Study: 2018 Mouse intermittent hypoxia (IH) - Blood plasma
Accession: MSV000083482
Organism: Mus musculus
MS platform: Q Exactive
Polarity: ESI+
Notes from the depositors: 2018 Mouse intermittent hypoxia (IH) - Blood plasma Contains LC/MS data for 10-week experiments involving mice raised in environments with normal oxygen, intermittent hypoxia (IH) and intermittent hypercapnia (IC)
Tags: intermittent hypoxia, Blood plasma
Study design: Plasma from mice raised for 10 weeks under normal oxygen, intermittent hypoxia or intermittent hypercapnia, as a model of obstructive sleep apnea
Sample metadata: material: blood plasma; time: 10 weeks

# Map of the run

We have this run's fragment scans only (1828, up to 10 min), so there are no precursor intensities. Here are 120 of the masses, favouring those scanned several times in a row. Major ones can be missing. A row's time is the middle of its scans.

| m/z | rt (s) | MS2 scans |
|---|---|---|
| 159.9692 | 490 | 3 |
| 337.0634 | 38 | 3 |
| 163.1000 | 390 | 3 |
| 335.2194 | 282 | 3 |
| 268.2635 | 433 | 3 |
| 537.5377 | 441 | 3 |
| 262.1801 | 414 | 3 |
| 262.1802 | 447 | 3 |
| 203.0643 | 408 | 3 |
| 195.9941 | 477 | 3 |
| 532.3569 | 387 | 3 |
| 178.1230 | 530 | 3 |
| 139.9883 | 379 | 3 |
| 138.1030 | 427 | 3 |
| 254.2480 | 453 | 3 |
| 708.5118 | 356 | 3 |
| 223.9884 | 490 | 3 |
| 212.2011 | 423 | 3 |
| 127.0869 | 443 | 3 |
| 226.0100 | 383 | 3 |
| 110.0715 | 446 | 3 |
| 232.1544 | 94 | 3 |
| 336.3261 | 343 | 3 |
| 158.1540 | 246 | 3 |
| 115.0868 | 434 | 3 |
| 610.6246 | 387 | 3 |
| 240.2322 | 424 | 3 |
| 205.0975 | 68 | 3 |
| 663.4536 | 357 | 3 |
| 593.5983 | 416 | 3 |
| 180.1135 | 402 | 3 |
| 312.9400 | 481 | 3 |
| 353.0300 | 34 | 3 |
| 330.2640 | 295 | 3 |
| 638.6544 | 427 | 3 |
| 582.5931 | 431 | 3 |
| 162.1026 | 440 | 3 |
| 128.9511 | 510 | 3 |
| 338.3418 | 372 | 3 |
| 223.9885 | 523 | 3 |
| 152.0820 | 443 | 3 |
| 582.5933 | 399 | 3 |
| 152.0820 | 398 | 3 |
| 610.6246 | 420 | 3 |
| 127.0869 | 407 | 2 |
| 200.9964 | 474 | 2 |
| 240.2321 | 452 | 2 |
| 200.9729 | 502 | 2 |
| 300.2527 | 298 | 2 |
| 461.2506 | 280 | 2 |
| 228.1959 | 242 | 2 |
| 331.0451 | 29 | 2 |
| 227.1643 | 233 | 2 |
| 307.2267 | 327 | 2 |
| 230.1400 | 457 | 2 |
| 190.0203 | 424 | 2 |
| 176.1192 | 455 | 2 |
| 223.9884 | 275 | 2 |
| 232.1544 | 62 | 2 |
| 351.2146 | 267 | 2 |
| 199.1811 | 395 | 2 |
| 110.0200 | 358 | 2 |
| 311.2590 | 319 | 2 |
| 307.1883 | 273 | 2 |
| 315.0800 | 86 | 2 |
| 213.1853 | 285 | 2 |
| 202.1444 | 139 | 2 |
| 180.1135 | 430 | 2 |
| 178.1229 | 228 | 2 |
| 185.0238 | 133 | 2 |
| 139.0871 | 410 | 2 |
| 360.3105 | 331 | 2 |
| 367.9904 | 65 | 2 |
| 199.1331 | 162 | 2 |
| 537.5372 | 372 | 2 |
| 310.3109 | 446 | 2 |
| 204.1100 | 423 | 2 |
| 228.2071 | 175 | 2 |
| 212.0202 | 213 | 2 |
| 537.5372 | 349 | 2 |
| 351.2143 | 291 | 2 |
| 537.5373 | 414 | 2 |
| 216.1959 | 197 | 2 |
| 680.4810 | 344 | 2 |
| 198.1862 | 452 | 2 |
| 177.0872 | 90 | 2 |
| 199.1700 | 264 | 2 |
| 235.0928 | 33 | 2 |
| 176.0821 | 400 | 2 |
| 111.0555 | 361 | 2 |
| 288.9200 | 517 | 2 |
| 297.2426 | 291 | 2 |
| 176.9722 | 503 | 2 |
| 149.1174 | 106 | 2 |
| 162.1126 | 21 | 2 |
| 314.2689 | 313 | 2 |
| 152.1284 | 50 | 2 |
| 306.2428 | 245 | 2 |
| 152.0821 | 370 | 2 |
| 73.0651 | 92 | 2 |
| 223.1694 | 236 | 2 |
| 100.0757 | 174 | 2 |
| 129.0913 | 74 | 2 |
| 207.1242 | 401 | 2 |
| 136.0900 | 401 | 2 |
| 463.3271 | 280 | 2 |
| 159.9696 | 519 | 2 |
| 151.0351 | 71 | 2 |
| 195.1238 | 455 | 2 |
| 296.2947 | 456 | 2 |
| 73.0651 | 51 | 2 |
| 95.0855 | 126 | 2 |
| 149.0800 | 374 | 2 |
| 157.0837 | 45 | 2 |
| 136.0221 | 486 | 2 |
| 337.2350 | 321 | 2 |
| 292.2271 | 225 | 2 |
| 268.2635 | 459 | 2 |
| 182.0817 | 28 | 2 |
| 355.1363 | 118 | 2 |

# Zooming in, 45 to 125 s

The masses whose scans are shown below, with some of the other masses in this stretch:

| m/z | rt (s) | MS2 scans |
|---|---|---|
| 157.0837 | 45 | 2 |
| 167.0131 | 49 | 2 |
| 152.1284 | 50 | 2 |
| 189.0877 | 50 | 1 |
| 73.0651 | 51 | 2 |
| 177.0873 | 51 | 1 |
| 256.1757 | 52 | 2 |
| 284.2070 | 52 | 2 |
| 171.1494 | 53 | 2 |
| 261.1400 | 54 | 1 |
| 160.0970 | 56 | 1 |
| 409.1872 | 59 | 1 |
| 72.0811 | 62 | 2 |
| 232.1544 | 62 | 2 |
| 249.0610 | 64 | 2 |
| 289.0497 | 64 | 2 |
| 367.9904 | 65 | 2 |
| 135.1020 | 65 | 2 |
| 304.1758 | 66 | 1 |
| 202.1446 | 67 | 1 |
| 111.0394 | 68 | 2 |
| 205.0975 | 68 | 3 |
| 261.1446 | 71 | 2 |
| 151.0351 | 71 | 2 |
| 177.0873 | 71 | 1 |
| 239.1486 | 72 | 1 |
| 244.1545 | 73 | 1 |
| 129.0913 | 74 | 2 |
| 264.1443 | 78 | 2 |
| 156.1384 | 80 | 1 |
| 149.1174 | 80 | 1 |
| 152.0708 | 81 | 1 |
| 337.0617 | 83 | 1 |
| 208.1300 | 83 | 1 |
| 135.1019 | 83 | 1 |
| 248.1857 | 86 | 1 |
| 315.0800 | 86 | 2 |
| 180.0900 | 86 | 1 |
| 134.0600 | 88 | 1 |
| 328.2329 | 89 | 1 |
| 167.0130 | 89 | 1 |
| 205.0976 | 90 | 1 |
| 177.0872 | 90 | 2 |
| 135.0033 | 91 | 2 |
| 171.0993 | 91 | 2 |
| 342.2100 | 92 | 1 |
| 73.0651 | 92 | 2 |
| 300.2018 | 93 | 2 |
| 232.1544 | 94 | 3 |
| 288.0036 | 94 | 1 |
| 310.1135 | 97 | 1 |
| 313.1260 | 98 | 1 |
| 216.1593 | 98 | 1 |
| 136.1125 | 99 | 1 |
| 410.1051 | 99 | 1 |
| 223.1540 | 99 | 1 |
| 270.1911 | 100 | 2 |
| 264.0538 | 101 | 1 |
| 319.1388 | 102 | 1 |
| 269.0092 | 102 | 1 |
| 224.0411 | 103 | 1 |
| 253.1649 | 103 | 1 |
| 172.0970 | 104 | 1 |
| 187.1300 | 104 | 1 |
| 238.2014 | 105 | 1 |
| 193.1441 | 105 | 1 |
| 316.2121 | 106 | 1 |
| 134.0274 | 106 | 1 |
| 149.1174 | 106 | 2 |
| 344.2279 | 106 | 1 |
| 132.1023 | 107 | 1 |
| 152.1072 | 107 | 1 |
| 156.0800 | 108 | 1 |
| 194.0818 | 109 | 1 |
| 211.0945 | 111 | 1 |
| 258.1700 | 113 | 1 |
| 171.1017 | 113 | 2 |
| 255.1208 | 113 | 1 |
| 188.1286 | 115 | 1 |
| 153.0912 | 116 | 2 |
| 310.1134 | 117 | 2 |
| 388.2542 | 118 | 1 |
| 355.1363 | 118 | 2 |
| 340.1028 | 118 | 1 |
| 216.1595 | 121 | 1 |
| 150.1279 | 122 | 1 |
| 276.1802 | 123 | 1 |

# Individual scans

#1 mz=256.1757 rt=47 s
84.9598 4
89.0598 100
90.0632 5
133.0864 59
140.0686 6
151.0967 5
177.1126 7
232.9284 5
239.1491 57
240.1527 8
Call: Likely pentaethylene glycol, OCCOCCOCCOCCOCCO (C10H22O6, [M+NH4]+). Confidence 0.90. Class: Organooxygen compounds.
Chance of each structure for C10H22O6 [M+NH4]+: pentaethylene glycol, OCCOCCOCCOCCOCCO, p=0.90 | something else, p=0.10
Fragment ions: 239.1491 = C10H23O6+ loss of NH3 | 177.1126 = C8H17O4+ | 151.0967 = C6H15O4+ loss of C4H11NO2 | 133.0864 = C6H13O3+ | 89.0598 = C4H9O2+

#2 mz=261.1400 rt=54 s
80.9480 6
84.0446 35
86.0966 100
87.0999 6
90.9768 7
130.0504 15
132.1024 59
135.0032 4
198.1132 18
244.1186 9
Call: By mass alone: 132.1024 C6H14NO2+, 86.0966 C5H12N+, 84.0446 C4H6NO+. No formula scored well. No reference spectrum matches.

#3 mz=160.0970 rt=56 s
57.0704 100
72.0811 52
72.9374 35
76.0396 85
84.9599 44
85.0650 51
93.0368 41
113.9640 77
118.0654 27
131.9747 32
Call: Likely formula C7H13NO3 ([M+H]+, ion C7H14NO3+). Confidence 0.99.
Chance of each structure for C7H13NO3 [M+H]+: Gly-C5:0, CCCCC(=O)NCC(=O)O, p=0.14 | Isovalerylglycine, CC(C)CC(=O)NCC(=O)O, p=0.09 | something else, p=0.77
Fragment ions: 85.0650 = C5H9O+ loss of C2H5NO2 | 76.0396 = C2H6NO2+ loss of C5H8O | 72.0811 = C4H10N+ loss of C3H4O3 | 57.0704 = C4H9+ loss of C3H5NO3

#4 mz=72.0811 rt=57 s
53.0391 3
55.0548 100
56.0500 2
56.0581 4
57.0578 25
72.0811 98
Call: Ion formula probably C4H10N+. Confidence 0.87.
Fragment ions: 72.0811 = C4H10N+ (precursor) | 55.0548 = C4H7+ loss of NH3

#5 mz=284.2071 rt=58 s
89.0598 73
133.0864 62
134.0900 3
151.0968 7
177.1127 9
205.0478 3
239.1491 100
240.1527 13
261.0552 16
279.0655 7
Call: [M+NH4]+ of C12H26O6; best candidate, uncertain: 3,6,9,12,15-Pentaoxaheptadecan-1-ol, CCOCCOCCOCCOCCOCCO. Confidence 0.54. Class: Organooxygen compounds.
Chance of each structure for C12H26O6 [M+NH4]+: 3,6,9,12,15-Pentaoxaheptadecan-1-ol, CCOCCOCCOCCOCCOCCO, p=0.54 | something else, p=0.46
Fragment ions: 239.1491 = C10H23O6+ loss of C2H7N | 151.0968 = C6H15O4+ loss of C6H15NO2 | 133.0864 = C6H13O3+ | 89.0598 = C4H9O2+

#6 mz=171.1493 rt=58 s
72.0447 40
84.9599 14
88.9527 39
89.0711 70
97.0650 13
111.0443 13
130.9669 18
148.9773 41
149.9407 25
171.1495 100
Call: Ion formula C9H19N2O+; adduct and structure open.

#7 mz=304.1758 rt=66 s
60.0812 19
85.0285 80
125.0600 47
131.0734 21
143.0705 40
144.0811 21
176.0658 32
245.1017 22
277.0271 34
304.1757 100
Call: [M+H]+ of CAR 7:1;O2, C14H25NO6 (rule-based lipid annotation). Only the carbons, unsaturation and extra oxygens of the chain are known.
Fragment ions: 304.1757 = C14H26NO6+ (precursor) | 245.1017 = C11H17O6+ loss of C3H9N | 144.0811 = C10H10N+ | 143.0705 = C7H11O3+ loss of C7H15NO3 | 131.0734 = C9H9N+• | 125.0600 = C7H9O2+ loss of C7H17NO4 | 85.0285 = C4H5O2+ | 60.0812 = C3H10N+

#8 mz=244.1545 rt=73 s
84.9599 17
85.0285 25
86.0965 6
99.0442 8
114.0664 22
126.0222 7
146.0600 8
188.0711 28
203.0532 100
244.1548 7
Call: Ion formula probably C12H22NO4+. The call may need more than this one scan. Some main peaks are unassigned, so the spectrum may be mixed.

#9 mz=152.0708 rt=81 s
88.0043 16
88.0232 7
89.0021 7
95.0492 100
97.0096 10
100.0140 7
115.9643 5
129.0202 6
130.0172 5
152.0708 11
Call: Ion formula C8H10NO2+; adduct and structure open. Confidence 1.00.
Fragment ions: 152.0708 = C8H10NO2+ (precursor) | 95.0492 = C6H7O+ loss of C2H3NO

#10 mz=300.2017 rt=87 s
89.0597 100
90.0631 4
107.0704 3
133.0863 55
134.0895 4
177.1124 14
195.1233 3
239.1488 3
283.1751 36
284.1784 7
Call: Hexaethylene glycol, OCCOCCOCCOCCOCCOCCO; C12H26O7, [M+NH4]+. No standard was run. Confidence 0.94. Class: Organooxygen compounds.
Chance of each structure for C12H26O7 [M+NH4]+: Hexaethylene glycol, OCCOCCOCCOCCOCCOCCO, p=0.94 | something else, p=0.06
Fragment ions: 283.1751 = C12H27O7+ loss of NH3 | 133.0863 = C6H13O3+ | 89.0597 = C4H9O2+

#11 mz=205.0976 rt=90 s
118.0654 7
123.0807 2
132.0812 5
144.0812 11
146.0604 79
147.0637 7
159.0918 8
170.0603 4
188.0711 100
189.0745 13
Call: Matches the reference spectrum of Tryptophan. Formula C11H12N2O2, ion [M+H]+, structure NC(Cc1c[nH]c2ccccc12)C(=O)O. Ambiguous: O=C(O)CNCc1c[nH]c2ccccc12 fits too.
Fragment ions: 188.0711 = C11H10NO2+ loss of NH3 | 170.0603 = C11H8NO+ loss of H2O + NH3 | 159.0918 = C10H11N2+ loss of CH2O2 | 146.0604 = C9H8NO+ loss of C2H5NO | 144.0812 = C10H10N+ loss of CH3NO2 | 132.0812 = C9H10N+ loss of C2H3NO2 | 118.0654 = C8H8N+ loss of C3H5NO2

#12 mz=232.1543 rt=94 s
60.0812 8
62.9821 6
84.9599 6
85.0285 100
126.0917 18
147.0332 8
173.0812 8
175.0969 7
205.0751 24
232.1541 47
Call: acylcarnitine; CAR 4:0; C11H21NO4; [M+H]+.
Fragment ions: 232.1541 = C11H22NO4+ (precursor) | 175.0969 = C8H15O4+ loss of C3H7N | 173.0812 = C8H13O4+ loss of C3H9N | 126.0917 = C7H12NO+ loss of C4H10O3 | 85.0285 = C4H5O2+ loss of C7H17NO2 | 60.0812 = C3H10N+ loss of C8H12O4

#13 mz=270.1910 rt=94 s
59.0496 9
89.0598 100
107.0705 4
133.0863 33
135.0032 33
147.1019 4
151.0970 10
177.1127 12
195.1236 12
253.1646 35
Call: Likely formula C11H24O6 ([M+NH4]+, ion C11H28NO6+). Confidence 0.96. Class: Organooxygen compounds.
Chance of each structure for C11H24O6 [M+NH4]+: CC(CO)OCCOCCOCCOCCO (in silico), p=0.10 | CC(O)COCCOCCOCCOCCO, p=0.10 | 2,5,8,11,14-Pentaoxahexadecan-16-ol, COCCOCCOCCOCCOCCO, p=0.07 | something else, p=0.73
Fragment ions: 253.1646 = C11H25O6+ loss of NH3 | 195.1236 = C8H19O5+ loss of C3H9NO | 177.1127 = C8H17O4+ | 151.0970 = C6H15O4+ loss of C5H13NO2 | 147.1019 = C7H15O3+ | 133.0863 = C6H13O3+ | 107.0705 = C4H11O3+ loss of C7H17NO3 | 89.0598 = C4H9O2+ | 59.0496 = C3H7O+

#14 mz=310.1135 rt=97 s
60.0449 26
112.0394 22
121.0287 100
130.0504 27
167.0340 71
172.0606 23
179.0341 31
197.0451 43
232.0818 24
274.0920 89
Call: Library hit: N-acetylneuraminate; C11H19NO9; [M+H]+; CC(O)=NC1C(O)CC(O)(C(=O)O)OC1C(O)C(O)CO. The spectrum does not separate it from Aceneuramic acid (CC(=O)NC(C(O)CC(=O)C(=O)O)C(O)C(O)C(O)CO).
Fragment ions: 274.0920 = C11H16NO7+ loss of 2 H2O | 232.0818 = C9H14NO6+ loss of C2H6O3 | 197.0451 = C9H9O5+ | 179.0341 = C9H7O4+ | 172.0606 = C7H10NO4+ loss of C4H10O5 | 167.0340 = C8H7O4+ | 130.0504 = C5H8NO3+ loss of C6H12O6 | 121.0287 = C7H5O2+ | 112.0394 = C5H6NO2+ loss of C6H14O7 | 60.0449 = C2H6NO+

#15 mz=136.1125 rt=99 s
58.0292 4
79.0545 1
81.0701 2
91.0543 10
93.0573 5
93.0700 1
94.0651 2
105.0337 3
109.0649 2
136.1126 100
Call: Ion formula C9H14N+; adduct and structure open. Confidence 1.00.
Fragment ions: 136.1126 = C9H14N+ (precursor) | 94.0651 = C6H8N+ loss of C3H6 | 93.0700 = C7H9+ loss of C2H5N | 93.0573 = C6H7N+• | 91.0543 = C7H7+ loss of C2H7N | 81.0701 = C6H9+ loss of C3H5N | 79.0545 = C6H7+ loss of C3H7N

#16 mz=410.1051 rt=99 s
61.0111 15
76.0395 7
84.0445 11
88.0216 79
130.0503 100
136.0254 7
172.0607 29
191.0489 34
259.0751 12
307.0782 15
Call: Likely formula C14H23N3O7S2 ([M+H]+, ion C14H24N3O7S2+). Confidence 0.99. Class: Carboxylic acids and derivatives.
Chance of each structure for C14H23N3O7S2 [M+H]+: CSCSCC(NC(=O)CCC(NC(C)=O)C(=O)O)C(=O)NCC(=O)O (in silico), p=0.21 | CSCSCC(NC(=O)C(CCC(=O)O)NC(C)=O)C(=O)NCC(=O)O, p=0.08 | something else, p=0.71
Fragment ions: 307.0782 = C11H19N2O4S2+ loss of C3H5NO3 | 259.0751 = C10H15N2O4S+ loss of C4H9NO3S | 172.0607 = C7H10NO4+ | 136.0254 = C4H10NS2+ | 130.0503 = C5H8NO3+ | 88.0216 = C3H6NS+ | 84.0445 = C4H6NO+ | 76.0395 = C2H6NO2+ | 61.0111 = C2H5S+

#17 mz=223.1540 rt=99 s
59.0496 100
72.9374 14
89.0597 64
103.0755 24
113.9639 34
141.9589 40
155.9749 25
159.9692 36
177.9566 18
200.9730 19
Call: Likely formula C10H22O5 ([M+H]+, ion C10H23O5+). Confidence 0.99. Class: Organooxygen compounds.
Chance of each structure for C10H22O5 [M+H]+: Tetraglyme, COCCOCCOCCOCCOC, p=0.11 | something else, p=0.89
Fragment ions: 103.0755 = C5H11O2+ loss of C5H12O3 | 89.0597 = C4H9O2+ loss of C6H14O3 | 59.0496 = C3H7O+ loss of C7H16O4

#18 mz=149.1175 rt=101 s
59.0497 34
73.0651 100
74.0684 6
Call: Likely formula C7H16O3 ([M+H]+, ion C7H17O3+). Confidence 0.97. Class: Organooxygen compounds.
Fragment ions: 73.0651 = C4H9O+ loss of C3H8O2 | 59.0497 = C3H7O+ loss of C4H10O2

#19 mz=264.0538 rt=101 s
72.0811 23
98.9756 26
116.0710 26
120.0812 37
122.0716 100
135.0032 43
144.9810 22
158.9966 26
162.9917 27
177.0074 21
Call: By mass alone: 122.0716 C6H8N3+, 120.0812 C8H10N+, 116.0710 C5H10NO2+, 72.0811 C4H10N+. No formula scored well. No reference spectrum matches.

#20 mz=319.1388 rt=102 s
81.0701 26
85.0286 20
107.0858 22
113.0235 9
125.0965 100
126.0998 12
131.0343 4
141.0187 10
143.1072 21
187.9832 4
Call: Ion formula C14H23O8+; adduct and structure open. Confidence 0.99.
Fragment ions: 143.1072 = C8H15O2+ loss of C6H8O6 | 141.0187 = C6H5O4+ loss of C8H18O4 | 131.0343 = C5H7O4+ loss of C9H16O4 | 125.0965 = C8H13O+ loss of C6H10O7 | 113.0235 = C5H5O3+ | 107.0858 = C8H11+ | 85.0286 = C4H5O2+ | 81.0701 = C6H9+

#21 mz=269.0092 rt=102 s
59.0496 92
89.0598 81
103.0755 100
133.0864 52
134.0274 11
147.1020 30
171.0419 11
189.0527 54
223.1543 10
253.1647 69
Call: Losses from the precursor: SO3 to 189.0527. By mass alone: 89.0598 C4H9O2+, 59.0496 C3H7O+. Tentative formulas, best first: C6H14KO7S+ 0.09. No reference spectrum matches.

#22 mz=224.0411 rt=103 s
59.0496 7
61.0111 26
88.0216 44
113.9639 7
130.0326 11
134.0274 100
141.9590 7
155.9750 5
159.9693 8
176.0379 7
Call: Likely formula C7H13NO3S2 ([M+H]+, ion C7H14NO3S2+). Confidence 0.95. Class: Carboxylic acids and derivatives.
Chance of each structure for C7H13NO3S2 [M+H]+: 2-acetamido-3-(methylsulfanylmethylsulfanyl)propanoic acid, CSCSCC(NC(C)=O)C(=O)O, p=0.41 | 2-acetamido-4-(methyldisulfanyl)butanoic acid, CSSCCC(NC(C)=O)C(=O)O, p=0.04 | something else, p=0.55
Fragment ions: 176.0379 = C6H10NO3S+ loss of CH4S | 134.0274 = C4H8NO2S+ loss of C3H6OS | 130.0326 = C5H8NOS+ loss of C2H6O2S | 113.9639 = C3NO2S+ | 88.0216 = C3H6NS+ loss of C4H8O3S | 61.0111 = C2H5S+ loss of C5H9NO3S | 59.0496 = C3H7O+ loss of C4H7NO2S2

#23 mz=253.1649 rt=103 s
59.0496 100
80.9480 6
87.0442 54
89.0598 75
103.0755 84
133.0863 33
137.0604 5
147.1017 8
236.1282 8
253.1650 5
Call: Elutes with scan 13, and the two masses fit one molecule, C11H24O6, as [M+NH4]+ there and [M+H]+ here. So this ion is probably C11H25O6+.
Fragment ions: 253.1650 = C11H25O6+ (precursor) | 147.1017 = C7H15O3+ loss of C4H10O3 | 137.0604 = C8H9O2+ | 133.0863 = C6H13O3+ loss of C5H12O3 | 103.0755 = C5H11O2+ loss of C6H14O4 | 89.0598 = C4H9O2+ loss of C7H16O4 | 87.0442 = C4H7O2+ | 59.0496 = C3H7O+ loss of C8H18O5

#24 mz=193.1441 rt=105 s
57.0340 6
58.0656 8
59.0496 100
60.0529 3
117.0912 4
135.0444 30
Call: Likely formula C9H20O4 ([M+H]+, ion C9H21O4+). Confidence 0.99. Class: Organooxygen compounds.
Chance of each structure for C9H20O4 [M+H]+: 2-[2-(2-hydroxypropoxy)propoxy]propan-1-ol, CC(O)COC(C)COC(C)CO, p=0.18 | 3-[3-(3-hydroxypropoxy)propoxy]propan-1-ol, OCCCOCCCOCCCO, p=0.18 | 1-[2-(2-hydroxypropoxy)propoxy]propan-2-ol, CC(O)COCC(C)OCC(C)O, p=0.05 | something else, p=0.59
Fragment ions: 59.0496 = C3H7O+ loss of C6H14O3 | 57.0340 = C3H5O+

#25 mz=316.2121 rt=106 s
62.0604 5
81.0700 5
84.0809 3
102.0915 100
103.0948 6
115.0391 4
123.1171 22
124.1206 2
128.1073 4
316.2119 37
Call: Likely formula C16H29NO5 ([M+H]+, ion C16H30NO5+). Confidence 0.91. Class: Fatty Acyls.
Chance of each structure for C16H29NO5 [M+H]+: COC(=O)CCC(=O)OCCN1C(C)(C)CC(O)CC1(C)C, p=0.11 | CC1(C)CC(OC(=O)CCCC(=O)O)CC(C)(C)N1CCO (in silico), p=0.03 | COC(=O)CCC(=O)OC1CC(C)(C)N(CCO)C(C)(C)C1 (in silico), p=0.03 | something else, p=0.83
Fragment ions: 316.2119 = C16H30NO5+ (precursor) | 123.1171 = C9H15+ loss of C7H15NO5 | 115.0391 = C5H7O3+ | 102.0915 = C5H12NO+ | 81.0700 = C6H9+ | 62.0604 = C2H8NO+

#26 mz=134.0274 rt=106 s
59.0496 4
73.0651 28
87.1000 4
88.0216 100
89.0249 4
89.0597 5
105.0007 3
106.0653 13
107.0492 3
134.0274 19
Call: Ion formula C4H8NO2S+; adduct and structure open. Possibly formed in the source. Confidence 0.97.
Fragment ions: 134.0274 = C4H8NO2S+ (precursor) | 88.0216 = C3H6NS+ loss of CH2O2 | 59.0496 = C3H7O+ loss of CHNOS

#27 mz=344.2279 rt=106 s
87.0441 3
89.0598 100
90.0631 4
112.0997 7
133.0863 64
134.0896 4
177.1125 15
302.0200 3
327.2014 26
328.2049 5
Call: heptaethylene glycol, OCCOCCOCCOCCOCCOCCOCCO; C14H30O8, [M+NH4]+. No standard was run. Confidence 0.96.
Chance of each structure for C14H30O8 [M+NH4]+: heptaethylene glycol, OCCOCCOCCOCCOCCOCCOCCO, p=0.96 | something else, p=0.04
Fragment ions: 327.2014 = C14H31O8+ loss of NH3 | 177.1125 = C8H17O4+ | 133.0863 = C6H13O3+ | 89.0598 = C4H9O2+

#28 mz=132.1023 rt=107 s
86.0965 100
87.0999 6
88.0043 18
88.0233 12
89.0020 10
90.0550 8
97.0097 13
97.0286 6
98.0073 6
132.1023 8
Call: Likely formula C6H13NO2 ([M+H]+, ion C6H14NO2+). Confidence 0.95.
Chance of each structure for C6H13NO2 [M+H]+: Leucine, CC(C)CC(N)C(=O)O, p=0.10 | Isoleucine, CCC(C)C(N)C(=O)O, p=0.06 | Norleucine, CCCCC(N)C(=O)O, p=0.04 | something else, p=0.80
Fragment ions: 132.1023 = C6H14NO2+ (precursor) | 90.0550 = C3H8NO2+ loss of C3H6 | 86.0965 = C5H12N+ loss of CH2O2

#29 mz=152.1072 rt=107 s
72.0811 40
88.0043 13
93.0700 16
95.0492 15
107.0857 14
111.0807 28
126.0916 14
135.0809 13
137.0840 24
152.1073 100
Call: Ion formula C9H14NO+; adduct and structure open. Confidence 0.93.
Fragment ions: 152.1073 = C9H14NO+ (precursor) | 137.0840 = C8H11NO+• | 135.0809 = C9H11O+ loss of NH3 | 126.0916 = C7H12NO+ loss of C2H2 | 111.0807 = C7H11O+ loss of C2H3N | 107.0857 = C8H11+ loss of CH3NO | 95.0492 = C6H7O+ loss of C3H7N | 93.0700 = C7H9+ loss of C2H5NO | 72.0811 = C4H10N+ loss of C5H4O

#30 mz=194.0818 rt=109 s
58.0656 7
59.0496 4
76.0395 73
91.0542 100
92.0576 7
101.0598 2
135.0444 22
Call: Phenylacetylglycine, O=C(O)CNC(=O)Cc1ccccc1; C10H11NO3, [M+H]+. No standard was run. Confidence 0.93. Class: Carboxylic acids and derivatives.
Chance of each structure for C10H11NO3 [M+H]+: Phenylacetylglycine, O=C(O)CNC(=O)Cc1ccccc1, p=0.93 | something else, p=0.07
Fragment ions: 135.0444 = C8H7O2+ loss of C2H5NO | 91.0542 = C7H7+ benzyl/tropylium | 76.0395 = C2H6NO2+ loss of C8H6O | 59.0496 = C3H7O+ loss of C7H5NO2 | 58.0656 = C3H8N+ loss of C7H4O3

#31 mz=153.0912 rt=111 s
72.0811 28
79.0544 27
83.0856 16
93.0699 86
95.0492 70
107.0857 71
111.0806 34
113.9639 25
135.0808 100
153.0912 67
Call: Ion formula C9H13O2+; adduct and structure open. Confidence 1.00.
Fragment ions: 153.0912 = C9H13O2+ (precursor) | 135.0808 = C9H11O+ loss of H2O | 111.0806 = C7H11O+ loss of C2H2O | 107.0857 = C8H11+ loss of CH2O2 | 95.0492 = C6H7O+ loss of C3H6O | 93.0699 = C7H9+ loss of C2H4O2 | 83.0856 = C6H11+ loss of C3H2O2 | 79.0544 = C6H7+ loss of C3H6O2

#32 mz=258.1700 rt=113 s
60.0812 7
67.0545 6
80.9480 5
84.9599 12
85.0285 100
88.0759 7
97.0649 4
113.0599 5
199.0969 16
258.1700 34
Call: CAR 6:1, C13H23NO4, [M+H]+; acylcarnitine by its class-specific fragments. The chain is known only by its carbons and double bonds.
Fragment ions: 258.1700 = C13H24NO4+ (precursor) | 199.0969 = C10H15O4+ loss of C3H9N | 113.0599 = C6H9O2+ loss of C7H15NO2 | 88.0759 = C4H10NO+ loss of C9H14O3 | 85.0285 = C4H5O2+ loss of C9H19NO2 | 67.0545 = C5H7+ loss of C8H17NO4 | 60.0812 = C3H10N+ loss of C10H14O4

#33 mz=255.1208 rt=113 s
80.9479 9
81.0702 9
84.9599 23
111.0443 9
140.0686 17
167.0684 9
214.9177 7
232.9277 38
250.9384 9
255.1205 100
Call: By mass alone: 81.0702 C6H9+. No formula scored well. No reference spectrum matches.

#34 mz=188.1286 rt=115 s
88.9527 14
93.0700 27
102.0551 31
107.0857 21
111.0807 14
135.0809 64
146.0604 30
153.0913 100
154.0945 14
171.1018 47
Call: Ion formula C9H18NO3+; adduct and structure open. Confidence 1.00.
Fragment ions: 171.1018 = C9H15O3+ loss of NH3 | 153.0913 = C9H13O2+ loss of H2O + NH3 | 135.0809 = C9H11O+ loss of 2 H2O + NH3 | 111.0807 = C7H11O+ loss of C2H7NO2 | 107.0857 = C8H11+ | 93.0700 = C7H9+

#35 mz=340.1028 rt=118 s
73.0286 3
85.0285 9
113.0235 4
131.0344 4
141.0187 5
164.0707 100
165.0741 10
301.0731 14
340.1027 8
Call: Likely formula C15H17NO8 ([M+H]+, ion C15H18NO8+). Confidence 0.98.
Chance of each structure for C15H17NO8 [M+H]+: O=C1CCc2cc(OC3OC(C(=O)O)C(O)C(O)C3O)ccc2N1, p=0.29 | C=CC(=O)Nc1ccc(OC2OC(C(=O)O)C(O)C(O)C2O)cc1, p=0.04 | 5-Hydroxy-6-methoxyindole glucuronide, COc1cc2[nH]ccc2cc1OC1OC(C(=O)O)C(O)C(O)C1O, p=0.04 | something else, p=0.63
Fragment ions: 340.1027 = C15H18NO8+ (precursor) | 164.0707 = C9H10NO2+ loss of C6H8O6 | 141.0187 = C6H5O4+ loss of C9H13NO4 | 131.0344 = C5H7O4+ | 113.0235 = C5H5O3+ | 85.0285 = C4H5O2+

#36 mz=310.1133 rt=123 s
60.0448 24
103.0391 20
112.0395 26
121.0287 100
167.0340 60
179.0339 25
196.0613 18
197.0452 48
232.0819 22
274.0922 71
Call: C11H19NO9, seen as [M+H]+. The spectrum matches N-acetylneuraminate, CC(O)=NC1C(O)CC(O)(C(=O)O)OC1C(O)C(O)CO (MSI level 2). Alternative with the same formula: Aceneuramic acid (CC(=O)NC(C(O)CC(=O)C(=O)O)C(O)C(O)C(O)CO).
Fragment ions: 274.0922 = C11H16NO7+ loss of 2 H2O | 232.0819 = C9H14NO6+ loss of C2H6O3 | 197.0452 = C9H9O5+ | 196.0613 = C9H10NO4+ | 179.0339 = C9H7O4+ | 167.0340 = C8H7O4+ | 121.0287 = C7H5O2+ | 112.0395 = C5H6NO2+ loss of C6H14O7 | 103.0391 = C4H7O3+ | 60.0448 = C2H6NO+

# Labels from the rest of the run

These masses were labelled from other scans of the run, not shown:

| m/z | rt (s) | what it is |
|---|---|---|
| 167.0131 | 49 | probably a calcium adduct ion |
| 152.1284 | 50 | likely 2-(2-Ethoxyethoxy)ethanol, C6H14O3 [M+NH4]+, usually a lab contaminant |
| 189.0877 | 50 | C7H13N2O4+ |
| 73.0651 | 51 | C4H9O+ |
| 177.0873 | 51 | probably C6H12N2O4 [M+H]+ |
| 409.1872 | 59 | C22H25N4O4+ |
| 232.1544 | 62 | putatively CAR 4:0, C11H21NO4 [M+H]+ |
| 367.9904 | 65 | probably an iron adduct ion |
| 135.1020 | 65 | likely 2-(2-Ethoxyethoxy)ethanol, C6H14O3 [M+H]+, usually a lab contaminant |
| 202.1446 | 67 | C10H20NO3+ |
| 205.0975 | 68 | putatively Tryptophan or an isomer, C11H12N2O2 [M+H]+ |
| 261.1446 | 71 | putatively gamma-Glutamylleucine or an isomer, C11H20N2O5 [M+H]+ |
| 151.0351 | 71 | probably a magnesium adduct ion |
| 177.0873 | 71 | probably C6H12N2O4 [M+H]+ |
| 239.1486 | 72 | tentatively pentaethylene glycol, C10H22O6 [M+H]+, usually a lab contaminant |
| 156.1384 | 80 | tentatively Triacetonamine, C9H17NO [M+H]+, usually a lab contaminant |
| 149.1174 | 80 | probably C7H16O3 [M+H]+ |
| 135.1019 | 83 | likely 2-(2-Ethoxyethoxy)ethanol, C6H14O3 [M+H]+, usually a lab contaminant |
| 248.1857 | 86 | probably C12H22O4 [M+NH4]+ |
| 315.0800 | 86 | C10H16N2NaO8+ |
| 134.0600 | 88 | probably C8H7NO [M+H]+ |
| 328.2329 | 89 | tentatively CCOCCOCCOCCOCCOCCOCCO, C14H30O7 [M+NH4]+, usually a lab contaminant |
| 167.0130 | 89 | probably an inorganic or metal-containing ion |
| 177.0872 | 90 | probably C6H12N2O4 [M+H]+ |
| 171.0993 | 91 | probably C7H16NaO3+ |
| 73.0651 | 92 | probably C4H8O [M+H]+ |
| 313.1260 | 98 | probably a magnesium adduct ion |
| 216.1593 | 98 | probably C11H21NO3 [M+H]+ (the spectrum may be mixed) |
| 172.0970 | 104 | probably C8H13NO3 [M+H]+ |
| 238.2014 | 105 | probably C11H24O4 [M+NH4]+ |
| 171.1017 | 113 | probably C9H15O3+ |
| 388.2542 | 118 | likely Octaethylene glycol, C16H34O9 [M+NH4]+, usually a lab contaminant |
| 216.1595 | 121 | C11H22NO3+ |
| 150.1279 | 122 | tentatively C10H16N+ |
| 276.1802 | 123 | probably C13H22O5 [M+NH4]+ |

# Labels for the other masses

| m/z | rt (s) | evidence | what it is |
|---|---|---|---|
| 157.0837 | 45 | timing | probably [M+Na]+ of the molecule that gives 152.1284 (likely 2-(2-Ethoxyethoxy)ethanol), usually a lab contaminant |
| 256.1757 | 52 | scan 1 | likely pentaethylene glycol, C10H22O6 [M+NH4]+, usually a lab contaminant |
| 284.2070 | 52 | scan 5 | tentatively 3,6,9,12,15-Pentaoxaheptadecan-1-ol, C12H26O6 [M+NH4]+, usually a lab contaminant |
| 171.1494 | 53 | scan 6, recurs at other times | probably C9H19N2O+ (perhaps background, or a peak's tail) |
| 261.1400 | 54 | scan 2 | unlabelled |
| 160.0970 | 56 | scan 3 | probably C7H13NO3 [M+H]+ |
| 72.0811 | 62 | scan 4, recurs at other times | tentatively C4H10N+ (perhaps background, or a peak's tail) |
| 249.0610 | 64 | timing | probably [M+2Na-H]+ of the molecule that gives 205.0975 (putatively Tryptophan or an isomer) |
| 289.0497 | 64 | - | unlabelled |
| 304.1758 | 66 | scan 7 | CAR 7:1;O2, C14H25NO6 [M+H]+ |
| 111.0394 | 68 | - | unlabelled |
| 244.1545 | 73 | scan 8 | tentatively C12H22NO4+ (the spectrum may be mixed) |
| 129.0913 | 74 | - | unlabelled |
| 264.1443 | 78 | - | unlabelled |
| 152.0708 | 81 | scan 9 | C8H10NO2+ |
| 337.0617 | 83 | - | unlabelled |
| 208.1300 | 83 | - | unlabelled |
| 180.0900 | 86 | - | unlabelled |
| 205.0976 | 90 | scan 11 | putatively Tryptophan or an isomer, C11H12N2O2 [M+H]+ |
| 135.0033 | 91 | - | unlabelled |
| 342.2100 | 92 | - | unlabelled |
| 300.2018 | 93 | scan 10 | Hexaethylene glycol, C12H26O7 [M+NH4]+, usually a lab contaminant |
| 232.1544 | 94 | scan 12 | CAR 4:0, C11H21NO4 [M+H]+ |
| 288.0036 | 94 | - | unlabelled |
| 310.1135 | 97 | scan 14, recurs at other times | putatively N-acetylneuraminate or an isomer, C11H19NO9 [M+H]+ (perhaps background, or a peak's tail) |
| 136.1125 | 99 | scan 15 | C9H14N+ |
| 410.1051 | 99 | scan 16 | probably C14H23N3O7S2 [M+H]+ |
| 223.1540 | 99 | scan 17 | probably C10H22O5 [M+H]+ |
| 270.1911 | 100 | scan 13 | probably C11H24O6 [M+NH4]+ |
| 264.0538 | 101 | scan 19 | unlabelled |
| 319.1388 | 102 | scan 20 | C14H23O8+ |
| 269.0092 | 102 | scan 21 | unlabelled |
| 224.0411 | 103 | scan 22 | probably C7H13NO3S2 [M+H]+ |
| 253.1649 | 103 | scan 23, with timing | probably [M+H]+ of the molecule that gives 270.1911 (C11H24O6) |
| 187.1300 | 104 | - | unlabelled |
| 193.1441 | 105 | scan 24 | probably C9H20O4 [M+H]+ |
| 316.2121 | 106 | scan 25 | probably C16H29NO5 [M+H]+ |
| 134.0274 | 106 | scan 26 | probably C4H8NO2S+ |
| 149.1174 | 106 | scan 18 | probably C7H16O3 [M+H]+ |
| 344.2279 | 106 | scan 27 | heptaethylene glycol, C14H30O8 [M+NH4]+, usually a lab contaminant |
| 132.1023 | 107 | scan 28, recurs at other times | probably C6H13NO2 [M+H]+ (perhaps background, or a peak's tail) |
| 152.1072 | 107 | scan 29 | C9H14NO+ |
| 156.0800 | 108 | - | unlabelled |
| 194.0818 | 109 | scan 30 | Phenylacetylglycine, C10H11NO3 [M+H]+ |
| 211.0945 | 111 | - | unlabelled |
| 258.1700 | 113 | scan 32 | CAR 6:1, C13H23NO4 [M+H]+ |
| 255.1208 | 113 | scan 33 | unlabelled |
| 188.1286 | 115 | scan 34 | C9H18NO3+ |
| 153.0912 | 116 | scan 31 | C9H13O2+ |
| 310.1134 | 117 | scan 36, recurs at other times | putatively N-acetylneuraminate or an isomer, C11H19NO9 [M+H]+ (perhaps background, or a peak's tail) |
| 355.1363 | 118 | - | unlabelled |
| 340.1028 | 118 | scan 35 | probably C15H17NO8 [M+H]+ |

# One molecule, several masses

- At 50 s, 2 masses probably come from one molecule, likely 2-(2-Ethoxyethoxy)ethanol (C6H14O3), usually a lab contaminant: 152.1284 [M+NH4]+ and 157.0837 [M+Na]+.
- At 68 s, 2 masses probably come from one molecule, putatively Tryptophan or an isomer (C11H12N2O2): 205.0975 [M+H]+ and 249.0610 [M+2Na-H]+.
- At 100 s, 2 masses probably come from one molecule, C11H24O6: 270.1911 [M+NH4]+ and 253.1649 [M+H]+.